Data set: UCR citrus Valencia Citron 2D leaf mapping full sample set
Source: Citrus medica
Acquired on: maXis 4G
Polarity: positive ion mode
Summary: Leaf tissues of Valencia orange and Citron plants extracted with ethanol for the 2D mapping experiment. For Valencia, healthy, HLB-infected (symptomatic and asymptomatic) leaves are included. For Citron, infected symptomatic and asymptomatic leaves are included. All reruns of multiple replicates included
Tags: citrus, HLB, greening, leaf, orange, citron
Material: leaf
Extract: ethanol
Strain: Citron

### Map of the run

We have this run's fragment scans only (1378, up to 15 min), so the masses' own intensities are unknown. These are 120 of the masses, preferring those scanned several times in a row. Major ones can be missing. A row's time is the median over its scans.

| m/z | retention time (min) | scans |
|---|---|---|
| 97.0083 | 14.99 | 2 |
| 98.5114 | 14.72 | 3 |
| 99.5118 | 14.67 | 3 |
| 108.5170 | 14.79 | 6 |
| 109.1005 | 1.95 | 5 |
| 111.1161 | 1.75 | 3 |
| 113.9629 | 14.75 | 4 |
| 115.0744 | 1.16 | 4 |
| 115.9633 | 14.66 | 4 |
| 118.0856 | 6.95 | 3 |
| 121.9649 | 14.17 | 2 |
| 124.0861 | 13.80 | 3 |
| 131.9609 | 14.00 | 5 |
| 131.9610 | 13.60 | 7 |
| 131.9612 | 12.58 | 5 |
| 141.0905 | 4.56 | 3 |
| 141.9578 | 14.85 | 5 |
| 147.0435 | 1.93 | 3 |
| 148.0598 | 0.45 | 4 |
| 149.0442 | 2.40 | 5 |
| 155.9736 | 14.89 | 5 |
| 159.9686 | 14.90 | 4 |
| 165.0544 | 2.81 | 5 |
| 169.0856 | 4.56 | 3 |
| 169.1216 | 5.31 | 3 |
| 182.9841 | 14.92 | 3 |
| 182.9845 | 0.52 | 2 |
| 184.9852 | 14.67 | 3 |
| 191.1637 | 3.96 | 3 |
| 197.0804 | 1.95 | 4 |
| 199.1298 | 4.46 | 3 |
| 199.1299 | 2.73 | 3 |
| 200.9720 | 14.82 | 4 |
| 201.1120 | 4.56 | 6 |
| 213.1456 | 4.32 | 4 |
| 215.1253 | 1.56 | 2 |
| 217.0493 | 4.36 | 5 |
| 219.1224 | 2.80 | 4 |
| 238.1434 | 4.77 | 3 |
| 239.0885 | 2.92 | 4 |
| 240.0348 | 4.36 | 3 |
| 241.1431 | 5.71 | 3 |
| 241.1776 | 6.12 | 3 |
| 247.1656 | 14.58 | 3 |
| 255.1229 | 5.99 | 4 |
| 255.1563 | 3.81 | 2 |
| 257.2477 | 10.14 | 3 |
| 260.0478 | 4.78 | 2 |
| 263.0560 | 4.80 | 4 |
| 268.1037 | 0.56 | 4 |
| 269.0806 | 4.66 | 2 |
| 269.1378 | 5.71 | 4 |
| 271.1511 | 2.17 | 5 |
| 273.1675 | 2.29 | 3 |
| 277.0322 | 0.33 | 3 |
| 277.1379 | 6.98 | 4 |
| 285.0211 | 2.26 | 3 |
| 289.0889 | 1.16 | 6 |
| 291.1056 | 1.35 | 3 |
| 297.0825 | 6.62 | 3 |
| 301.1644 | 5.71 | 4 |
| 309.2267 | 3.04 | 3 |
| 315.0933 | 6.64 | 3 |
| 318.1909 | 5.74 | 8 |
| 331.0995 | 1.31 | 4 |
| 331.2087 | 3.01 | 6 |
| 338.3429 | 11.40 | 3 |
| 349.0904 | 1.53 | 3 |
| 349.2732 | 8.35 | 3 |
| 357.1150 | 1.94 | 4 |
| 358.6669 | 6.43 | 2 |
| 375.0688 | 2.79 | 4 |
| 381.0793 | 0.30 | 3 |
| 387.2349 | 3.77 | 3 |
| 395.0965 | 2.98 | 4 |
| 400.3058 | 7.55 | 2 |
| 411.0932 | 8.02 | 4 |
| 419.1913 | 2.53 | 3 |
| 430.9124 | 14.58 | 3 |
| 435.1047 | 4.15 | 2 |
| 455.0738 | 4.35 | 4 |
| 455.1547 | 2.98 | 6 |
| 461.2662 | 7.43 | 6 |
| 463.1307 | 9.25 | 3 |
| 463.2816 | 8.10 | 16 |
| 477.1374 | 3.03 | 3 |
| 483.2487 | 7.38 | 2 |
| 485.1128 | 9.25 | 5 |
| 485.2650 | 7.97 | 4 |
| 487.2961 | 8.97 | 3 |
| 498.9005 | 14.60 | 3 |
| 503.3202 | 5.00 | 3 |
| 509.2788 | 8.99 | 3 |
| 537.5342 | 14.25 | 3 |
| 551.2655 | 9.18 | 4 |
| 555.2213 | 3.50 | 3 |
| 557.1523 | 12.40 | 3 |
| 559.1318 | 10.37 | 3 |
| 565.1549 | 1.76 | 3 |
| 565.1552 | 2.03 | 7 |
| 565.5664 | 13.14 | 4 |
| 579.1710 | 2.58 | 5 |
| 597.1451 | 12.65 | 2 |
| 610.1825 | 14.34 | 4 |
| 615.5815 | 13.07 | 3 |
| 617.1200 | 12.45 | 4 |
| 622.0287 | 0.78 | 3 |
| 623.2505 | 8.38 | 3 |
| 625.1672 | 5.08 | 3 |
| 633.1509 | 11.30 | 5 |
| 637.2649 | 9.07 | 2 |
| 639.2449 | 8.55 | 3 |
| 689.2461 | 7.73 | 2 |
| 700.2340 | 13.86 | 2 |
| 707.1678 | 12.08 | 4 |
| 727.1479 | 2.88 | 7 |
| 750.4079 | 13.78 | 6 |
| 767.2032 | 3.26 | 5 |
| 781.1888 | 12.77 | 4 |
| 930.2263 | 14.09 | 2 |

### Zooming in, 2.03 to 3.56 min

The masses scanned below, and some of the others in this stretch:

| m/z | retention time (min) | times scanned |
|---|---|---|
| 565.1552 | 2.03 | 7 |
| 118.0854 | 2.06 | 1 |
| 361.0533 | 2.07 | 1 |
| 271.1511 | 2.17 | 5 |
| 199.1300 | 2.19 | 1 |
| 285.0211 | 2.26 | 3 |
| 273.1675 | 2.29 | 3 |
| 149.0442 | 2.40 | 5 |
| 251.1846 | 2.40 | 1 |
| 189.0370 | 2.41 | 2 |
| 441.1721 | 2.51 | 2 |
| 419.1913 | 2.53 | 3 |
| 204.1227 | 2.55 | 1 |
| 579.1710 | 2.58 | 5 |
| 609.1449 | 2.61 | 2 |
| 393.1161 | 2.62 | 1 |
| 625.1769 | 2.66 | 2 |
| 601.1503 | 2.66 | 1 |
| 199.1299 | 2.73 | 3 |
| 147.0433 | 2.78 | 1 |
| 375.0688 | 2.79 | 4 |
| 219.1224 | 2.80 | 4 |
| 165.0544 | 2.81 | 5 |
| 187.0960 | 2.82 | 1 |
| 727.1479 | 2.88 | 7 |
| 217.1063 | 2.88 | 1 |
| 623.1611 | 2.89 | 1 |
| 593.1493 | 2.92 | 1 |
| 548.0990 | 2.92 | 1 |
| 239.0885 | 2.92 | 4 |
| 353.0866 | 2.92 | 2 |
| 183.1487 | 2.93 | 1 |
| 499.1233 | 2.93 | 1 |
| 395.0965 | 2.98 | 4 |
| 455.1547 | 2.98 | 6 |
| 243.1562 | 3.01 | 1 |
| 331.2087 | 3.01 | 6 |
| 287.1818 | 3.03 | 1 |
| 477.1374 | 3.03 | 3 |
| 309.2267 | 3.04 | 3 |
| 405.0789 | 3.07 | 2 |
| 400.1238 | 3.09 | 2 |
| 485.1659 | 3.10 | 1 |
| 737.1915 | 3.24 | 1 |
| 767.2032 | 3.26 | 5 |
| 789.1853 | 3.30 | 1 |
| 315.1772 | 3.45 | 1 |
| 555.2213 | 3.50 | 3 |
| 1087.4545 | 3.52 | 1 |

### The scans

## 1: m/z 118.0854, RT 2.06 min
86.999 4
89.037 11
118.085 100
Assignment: Ion formula probably C5H12NO2+. This scan alone may not settle the call.

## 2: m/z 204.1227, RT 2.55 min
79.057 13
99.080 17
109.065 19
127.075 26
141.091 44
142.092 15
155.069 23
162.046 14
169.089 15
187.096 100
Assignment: The ion is C9H18NO4+.
Peak assignments:
187.096 C9H15O4+
155.069 C8H11O3+
141.091 C8H13O2+
127.075 C7H11O2+
109.065 C7H9O+
99.080 C6H11O+

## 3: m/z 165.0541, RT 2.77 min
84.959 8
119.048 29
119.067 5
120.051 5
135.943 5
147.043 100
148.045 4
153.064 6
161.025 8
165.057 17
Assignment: The ion is C9H9O3+.
Peak assignments:
147.043 C9H7O2+
119.048 C8H7O+

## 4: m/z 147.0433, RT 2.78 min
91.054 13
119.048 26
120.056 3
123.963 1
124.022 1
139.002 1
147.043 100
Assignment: The ion is C9H7O2+.
Peak assignments:
147.043 C9H7O2+ (precursor)
119.048 C8H7O+
91.054 C7H7+

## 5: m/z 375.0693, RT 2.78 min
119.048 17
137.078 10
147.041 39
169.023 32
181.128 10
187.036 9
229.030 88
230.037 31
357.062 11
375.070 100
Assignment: Likely formula C16H16O9 ([M+Na]+, ion C16H16NaO9+).
Peak assignments:
375.070 C16H16NaO9+ (precursor)
229.030 C7H10NaO7+
187.036 C9H8NaO3+
147.041 C7H8NaO2+
Candidates for C16H16O9 [M+Na]+, with the chance of each:
COC(=O)C(CC(=O)O)C(OC(=O)C=Cc1ccc(O)cc1)C(=O)O (in silico): 0.10
COC(=O)CC(C(=O)O)C(OC(=O)C=Cc1ccc(O)cc1)C(=O)O: 0.09
something else: 0.81

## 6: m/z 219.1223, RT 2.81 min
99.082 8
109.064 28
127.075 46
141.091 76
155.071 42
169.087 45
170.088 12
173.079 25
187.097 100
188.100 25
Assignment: Likely formula C10H18O5 ([M+H]+, ion C10H19O5+).
Peak assignments:
187.097 C9H15O4+
173.079 C8H13O4+
155.071 C8H11O3+
141.091 C8H13O2+
127.075 C7H11O2+
109.064 C7H9O+

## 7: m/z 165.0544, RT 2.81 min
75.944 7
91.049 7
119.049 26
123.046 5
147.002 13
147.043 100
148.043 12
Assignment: The ion is C9H9O3+. Likely class: Cinnamic acids and derivatives.
Peak assignments:
147.043 C9H7O2+
119.049 C8H7O+

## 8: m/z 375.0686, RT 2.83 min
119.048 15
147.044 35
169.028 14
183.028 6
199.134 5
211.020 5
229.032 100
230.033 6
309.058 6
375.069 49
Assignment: Likely formula C16H16O9 ([M+Na]+, ion C16H16NaO9+).
Peak assignments:
375.069 C16H16NaO9+ (precursor)
211.020 C7H8NaO6+
183.028 C8H7O5+
147.044 C9H7O2+
119.048 C8H7O+
Candidates for C16H16O9 [M+Na]+, with the chance of each:
COC(=O)C(CC(=O)O)C(OC(=O)C=Cc1ccc(O)cc1)C(=O)O (in silico): 0.10
COC(=O)CC(C(=O)O)C(OC(=O)C=Cc1ccc(O)cc1)C(=O)O: 0.09
something else: 0.81

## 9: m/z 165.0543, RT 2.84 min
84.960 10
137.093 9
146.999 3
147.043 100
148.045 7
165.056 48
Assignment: The ion is C9H9O3+.
Peak assignments:
165.056 C9H9O3+ (precursor)
147.043 C9H7O2+

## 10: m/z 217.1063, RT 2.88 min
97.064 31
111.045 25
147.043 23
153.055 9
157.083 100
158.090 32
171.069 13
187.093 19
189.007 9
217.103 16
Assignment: The ion is C10H17O5+. Another ion of the same compound would help confirm this. Much of the strong signal is not assigned to this ion.

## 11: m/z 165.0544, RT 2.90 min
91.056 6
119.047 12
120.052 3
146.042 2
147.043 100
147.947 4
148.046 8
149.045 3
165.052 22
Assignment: The ion is C9H9O3+. Likely class: Cinnamic acids and derivatives.
Peak assignments:
165.052 C9H9O3+ (precursor)
147.043 C9H7O2+
119.047 C8H7O+

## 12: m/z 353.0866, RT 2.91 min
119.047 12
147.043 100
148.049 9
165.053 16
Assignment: Likely formula C16H16O9 ([M+H]+, ion C16H17O9+). Another ion of the same compound would help confirm this.
Peak assignments:
147.043 C9H7O2+

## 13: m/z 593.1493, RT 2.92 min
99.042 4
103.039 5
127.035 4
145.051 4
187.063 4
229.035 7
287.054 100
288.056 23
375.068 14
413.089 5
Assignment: C27H28O15, [M+H]+: CC(O)(CC(=O)O)CC(=O)OCC1OC(Oc2c(-c3ccc(O)cc3)oc3cc(O)cc(O)c3c2=O)C(O)C(O)C1O or an isomer (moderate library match).
Peak assignments:
287.054 C15H11O6+
103.039 C4H7O3+

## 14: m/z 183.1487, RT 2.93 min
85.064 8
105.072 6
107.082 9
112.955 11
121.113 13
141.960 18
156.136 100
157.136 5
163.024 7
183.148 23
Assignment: Likely formula C10H18N2O ([M+H]+, ion C10H19N2O+).
Peak assignments:
183.148 C10H19N2O+ (precursor)
156.136 C9H18NO+
85.064 C5H9O+
Candidates for C10H18N2O [M+H]+, with the chance of each:
2-methyl-2-(oxolan-2-ylmethylamino)butanenitrile, CCC(C)(C#N)NCC1CCCO1: 0.04
2-(oxolan-2-ylmethylamino)pentanenitrile, CCCC(C#N)NCC1CCCO1: 0.03
CN(CC1CCCO1)C(C)(C)C#N: 0.03
something else: 0.90

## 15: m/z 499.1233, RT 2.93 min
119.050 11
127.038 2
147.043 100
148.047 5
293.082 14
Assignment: Ion formula probably C25H23O11+.
Peak assignments:
293.082 C18H13O4+
147.043 C9H7O2+
119.050 C8H7O+

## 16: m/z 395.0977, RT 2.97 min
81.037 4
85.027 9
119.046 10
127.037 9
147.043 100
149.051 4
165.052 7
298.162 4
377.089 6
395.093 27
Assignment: The ion is C18H19O10+. May be an in-source fragment.
Peak assignments:
395.093 C18H19O10+ (precursor)
377.089 C18H17O9+
147.043 C9H7O2+
85.027 C4H5O2+

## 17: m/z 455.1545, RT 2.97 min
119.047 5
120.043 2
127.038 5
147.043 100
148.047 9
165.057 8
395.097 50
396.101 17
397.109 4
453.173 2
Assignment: Likely formula C21H26O11 ([M+H]+, ion C21H27O11+). Likely class: Cinnamic acids and derivatives.
Peak assignments:
395.097 C18H19O10+
147.043 C9H7O2+
127.038 C6H7O3+
119.047 C8H7O+

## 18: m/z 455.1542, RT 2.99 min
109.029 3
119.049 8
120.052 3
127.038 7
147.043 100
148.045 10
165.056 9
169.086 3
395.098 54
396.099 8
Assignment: Likely formula C21H26O11 ([M+H]+, ion C21H27O11+). Likely class: Cinnamic acids and derivatives.
Peak assignments:
395.098 C18H19O10+
147.043 C9H7O2+
127.038 C6H7O3+
119.049 C8H7O+

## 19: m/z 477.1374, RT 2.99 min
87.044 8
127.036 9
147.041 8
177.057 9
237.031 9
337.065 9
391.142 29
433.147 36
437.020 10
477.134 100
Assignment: Elutes with scan 17, and together they fit one molecule, C21H26O11, as [M+H]+ there and [M+Na]+ here. So this ion is probably C21H26NaO11+.

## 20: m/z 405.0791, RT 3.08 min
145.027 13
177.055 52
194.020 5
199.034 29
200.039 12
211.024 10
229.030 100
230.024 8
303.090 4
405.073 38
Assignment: Likely formula C17H18O10 ([M+Na]+, ion C17H18NaO10+).
Peak assignments:
229.030 C7H10NaO7+
211.024 C9H7O6+
199.034 C10H8NaO3+
177.055 C10H9O3+
Candidates for C17H18O10 [M+Na]+, with the chance of each:
COC(=O)C(O)C1OC(=O)C(O)C1OC(=O)C=Cc1ccc(O)c(OC)c1: 0.21
COC(=O)C(CC(=O)O)C(OC(=O)C=Cc1ccc(O)c(OC)c1)C(=O)O (in silico): 0.09
COC(=O)C(OC(=O)C=Cc1ccc(O)c(OC)c1)C(CC(=O)O)C(=O)O (in silico): 0.03
something else: 0.67

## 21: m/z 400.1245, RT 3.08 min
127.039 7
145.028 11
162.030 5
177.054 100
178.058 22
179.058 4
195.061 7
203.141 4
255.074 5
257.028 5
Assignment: Elutes with scan 20, and the two masses fit one molecule, C17H18O10, as [M+Na]+ there and [M+NH4]+ here. That would make the ion C17H22NO10+.
Peak assignments:
257.028 C10H9O8+
177.054 C10H9O3+
145.028 C9H5O2+
127.039 C6H7O3+

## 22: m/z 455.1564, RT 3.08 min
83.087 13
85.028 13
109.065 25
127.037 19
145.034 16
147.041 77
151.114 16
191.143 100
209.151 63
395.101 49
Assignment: The ion is C21H27O11+. This scan alone may not settle the call. Much of the strong signal is not assigned to this ion.

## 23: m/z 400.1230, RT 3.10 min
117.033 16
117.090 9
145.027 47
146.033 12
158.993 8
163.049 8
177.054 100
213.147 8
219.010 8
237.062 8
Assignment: Appears at about the same time as scan 20, and together they fit one molecule, C17H18O10, as [M+Na]+ there and [M+NH4]+ here. So this ion is probably C17H22NO10+.
Peak assignments:
237.062 C8H13O8+
177.054 C10H9O3+
158.993 C5H3O6+
117.090 C6H13O2+
117.033 C8H5O+
Candidates for C17H18O10 [M+NH4]+, with the chance of each:
COC(=O)C(O)C1OC(=O)C(O)C1OC(=O)C=Cc1ccc(O)c(OC)c1: 0.12
COC(=O)C(CC(=O)O)C(OC(=O)C=Cc1ccc(O)c(OC)c1)C(=O)O (in silico): 0.04
something else: 0.84

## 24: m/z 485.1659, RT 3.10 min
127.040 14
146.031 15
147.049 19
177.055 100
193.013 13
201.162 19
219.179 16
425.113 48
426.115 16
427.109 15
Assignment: Ranked ion formulas (unconfirmed): C22H30KN4O4S+ 0.44. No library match.

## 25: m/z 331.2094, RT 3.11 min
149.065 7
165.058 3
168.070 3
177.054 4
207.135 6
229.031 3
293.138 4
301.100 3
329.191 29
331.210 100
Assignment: The ion is C15H32NaO6+. Another ion of the same compound would help confirm this.

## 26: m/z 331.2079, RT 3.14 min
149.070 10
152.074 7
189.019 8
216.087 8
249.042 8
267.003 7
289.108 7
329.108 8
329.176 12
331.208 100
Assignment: The ion is C15H32NaO6+. Another ion of the same compound would help confirm this.

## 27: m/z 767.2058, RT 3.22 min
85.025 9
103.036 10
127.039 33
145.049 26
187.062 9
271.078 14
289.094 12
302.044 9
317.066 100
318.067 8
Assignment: Ion formula probably C34H39O20+.
Peak assignments:
317.066 C16H13O7+
145.049 C6H9O4+
127.039 C6H7O3+

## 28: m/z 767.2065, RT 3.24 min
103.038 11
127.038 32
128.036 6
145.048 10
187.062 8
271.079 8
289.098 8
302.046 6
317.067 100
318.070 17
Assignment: Likely formula C34H38O20 ([M+H]+, ion C34H39O20+).
Peak assignments:
317.067 C16H13O7+
289.098 C23H13+
271.079 C12H15O7+
145.048 C6H9O4+
127.038 C6H7O3+
103.038 C4H7O3+
Candidates for C34H38O20 [M+H]+, with the chance of each:
COc1cc(-c2oc3cc(O)cc(O)c3c(=O)c2OC2OC(COC(=O)CC(C)(O)CC(=O)O)C(O)C(O)C2OC2OC(C)C(=O)C(O)C2O)ccc1O (in silico): 0.11
something else: 0.89

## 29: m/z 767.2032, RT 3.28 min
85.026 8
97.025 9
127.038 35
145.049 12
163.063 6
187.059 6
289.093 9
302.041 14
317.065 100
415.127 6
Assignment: Likely formula C34H38O20 ([M+H]+, ion C34H39O20+).
Peak assignments:
317.065 C16H13O7+
289.093 C12H17O8+
187.059 C8H11O5+
145.049 C6H9O4+
127.038 C6H7O3+
Candidates for C34H38O20 [M+H]+, with the chance of each:
COc1cc(-c2oc3cc(O)cc(O)c3c(=O)c2OC2OC(COC(=O)CC(C)(O)CC(=O)O)C(O)C(O)C2OC2OC(C)C(=O)C(O)C2O)ccc1O (in silico): 0.11
something else: 0.89

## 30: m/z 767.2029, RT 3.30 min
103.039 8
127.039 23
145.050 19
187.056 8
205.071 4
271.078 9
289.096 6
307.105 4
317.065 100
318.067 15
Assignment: Likely formula C34H38O20 ([M+H]+, ion C34H39O20+).
Peak assignments:
317.065 C16H13O7+
271.078 C12H15O7+
205.071 C8H13O6+
145.050 C6H9O4+
127.039 C6H7O3+
103.039 C4H7O3+
Candidates for C34H38O20 [M+H]+, with the chance of each:
COc1cc(-c2oc3cc(O)cc(O)c3c(=O)c2OC2OC(COC(=O)CC(C)(O)CC(=O)O)C(O)C(O)C2OC2OC(C)C(=O)C(O)C2O)ccc1O (in silico): 0.11
something else: 0.89

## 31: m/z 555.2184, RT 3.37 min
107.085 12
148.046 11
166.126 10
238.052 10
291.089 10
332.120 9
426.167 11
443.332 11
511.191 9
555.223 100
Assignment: Ion formula probably C28H36NaO10+. This scan alone may not settle the call.

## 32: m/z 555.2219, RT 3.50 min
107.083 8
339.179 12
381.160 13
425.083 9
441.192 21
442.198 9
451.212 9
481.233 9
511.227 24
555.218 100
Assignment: Ion formula probably C28H36NaO10+. This scan alone may not settle the call.

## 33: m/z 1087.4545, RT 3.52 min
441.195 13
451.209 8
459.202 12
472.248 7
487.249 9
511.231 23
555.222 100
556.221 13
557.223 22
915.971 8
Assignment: Ion formula probably C56H72NaO20+. Another ion of the same compound would help confirm this. Much of the strong signal is not assigned to this ion.

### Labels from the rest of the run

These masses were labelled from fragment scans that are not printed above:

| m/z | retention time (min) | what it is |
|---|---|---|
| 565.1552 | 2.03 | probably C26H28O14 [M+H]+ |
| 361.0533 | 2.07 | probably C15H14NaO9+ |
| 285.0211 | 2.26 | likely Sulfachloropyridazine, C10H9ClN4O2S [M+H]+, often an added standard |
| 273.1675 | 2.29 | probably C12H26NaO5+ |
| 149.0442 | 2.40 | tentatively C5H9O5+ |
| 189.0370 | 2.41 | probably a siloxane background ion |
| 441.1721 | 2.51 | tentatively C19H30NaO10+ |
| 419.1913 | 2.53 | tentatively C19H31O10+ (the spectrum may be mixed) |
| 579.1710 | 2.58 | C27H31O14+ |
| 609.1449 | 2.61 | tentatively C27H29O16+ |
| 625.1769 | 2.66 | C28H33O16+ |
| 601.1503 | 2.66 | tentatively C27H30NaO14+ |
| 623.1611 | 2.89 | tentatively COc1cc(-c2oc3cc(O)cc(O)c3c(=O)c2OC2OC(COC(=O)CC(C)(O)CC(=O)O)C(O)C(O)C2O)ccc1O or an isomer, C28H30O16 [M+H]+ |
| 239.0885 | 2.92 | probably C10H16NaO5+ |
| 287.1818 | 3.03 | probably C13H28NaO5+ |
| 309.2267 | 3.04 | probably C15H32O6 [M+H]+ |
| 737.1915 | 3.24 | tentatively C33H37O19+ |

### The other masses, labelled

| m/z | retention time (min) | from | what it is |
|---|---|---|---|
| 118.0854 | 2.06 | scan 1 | tentatively C5H12NO2+ |
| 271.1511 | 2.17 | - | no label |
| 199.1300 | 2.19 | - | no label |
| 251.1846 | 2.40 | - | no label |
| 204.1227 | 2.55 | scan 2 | C9H18NO4+ |
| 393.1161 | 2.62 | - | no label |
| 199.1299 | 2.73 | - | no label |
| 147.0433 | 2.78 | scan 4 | C9H7O2+ |
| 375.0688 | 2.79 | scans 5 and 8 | probably C16H16O9 [M+Na]+ |
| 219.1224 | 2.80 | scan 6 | probably C10H18O5 [M+H]+ |
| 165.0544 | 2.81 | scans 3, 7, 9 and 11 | C9H9O3+ |
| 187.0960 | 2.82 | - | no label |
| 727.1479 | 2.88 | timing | probably [2M+Na]+ of the molecule that gives 353.0866 (C16H16O9) |
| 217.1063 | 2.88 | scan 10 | probably C10H17O5+ (the spectrum may be mixed) |
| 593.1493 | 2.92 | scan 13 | tentatively CC(O)(CC(=O)O)CC(=O)OCC1OC(Oc2c(-c3ccc(O)cc3)oc3cc(O)cc(O)c3c2=O)C(O)C(O)C1O or an isomer, C27H28O15 [M+H]+ |
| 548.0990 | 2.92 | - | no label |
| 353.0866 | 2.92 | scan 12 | probably C16H16O9 [M+H]+ |
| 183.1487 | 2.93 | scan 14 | probably C10H18N2O [M+H]+ |
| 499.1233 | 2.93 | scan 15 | tentatively C25H23O11+ |
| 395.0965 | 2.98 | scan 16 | probably C18H19O10+ |
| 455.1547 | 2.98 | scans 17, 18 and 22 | probably C21H26O11 [M+H]+ |
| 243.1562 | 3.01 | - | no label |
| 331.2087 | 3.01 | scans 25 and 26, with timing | probably [M+Na]+ of the molecule that gives 309.2267 (C15H32O6) |
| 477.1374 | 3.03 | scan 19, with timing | probably [M+Na]+ of the molecule that gives 455.1547 (C21H26O11) |
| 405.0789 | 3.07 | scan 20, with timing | probably [M+Na]+ of the molecule that gives 400.1238 (C17H18O10) |
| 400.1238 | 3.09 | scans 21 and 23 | probably C17H18O10 [M+NH4]+ |
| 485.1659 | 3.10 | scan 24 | no label |
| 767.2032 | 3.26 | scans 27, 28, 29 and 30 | probably C34H38O20 [M+H]+ |
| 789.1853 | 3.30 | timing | probably [M+Na]+ of the molecule that gives 767.2032 (C34H38O20) |
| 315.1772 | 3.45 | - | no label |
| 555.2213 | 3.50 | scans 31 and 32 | tentatively C28H36NaO10+ |
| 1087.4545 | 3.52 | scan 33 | tentatively C56H72NaO20+ (the spectrum may be mixed) |

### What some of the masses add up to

- At 2.92 min, 2 masses probably come from one molecule, C16H16O9: 353.0866 [M+H]+ and 727.1479 [2M+Na]+.
- At 2.98 min, 2 masses probably come from one molecule, C21H26O11: 455.1547 [M+H]+ and 477.1374 [M+Na]+.
- At 3.04 min, 2 masses probably come from one molecule, C15H32O6: 309.2267 [M+H]+ and 331.2087 [M+Na]+.
- At 3.09 min, 2 masses probably come from one molecule, C17H18O10: 400.1238 [M+NH4]+ and 405.0789 [M+Na]+.
- At 3.26 min, 2 masses probably come from one molecule, C34H38O20: 767.2032 [M+H]+ and 789.1853 [M+Na]+.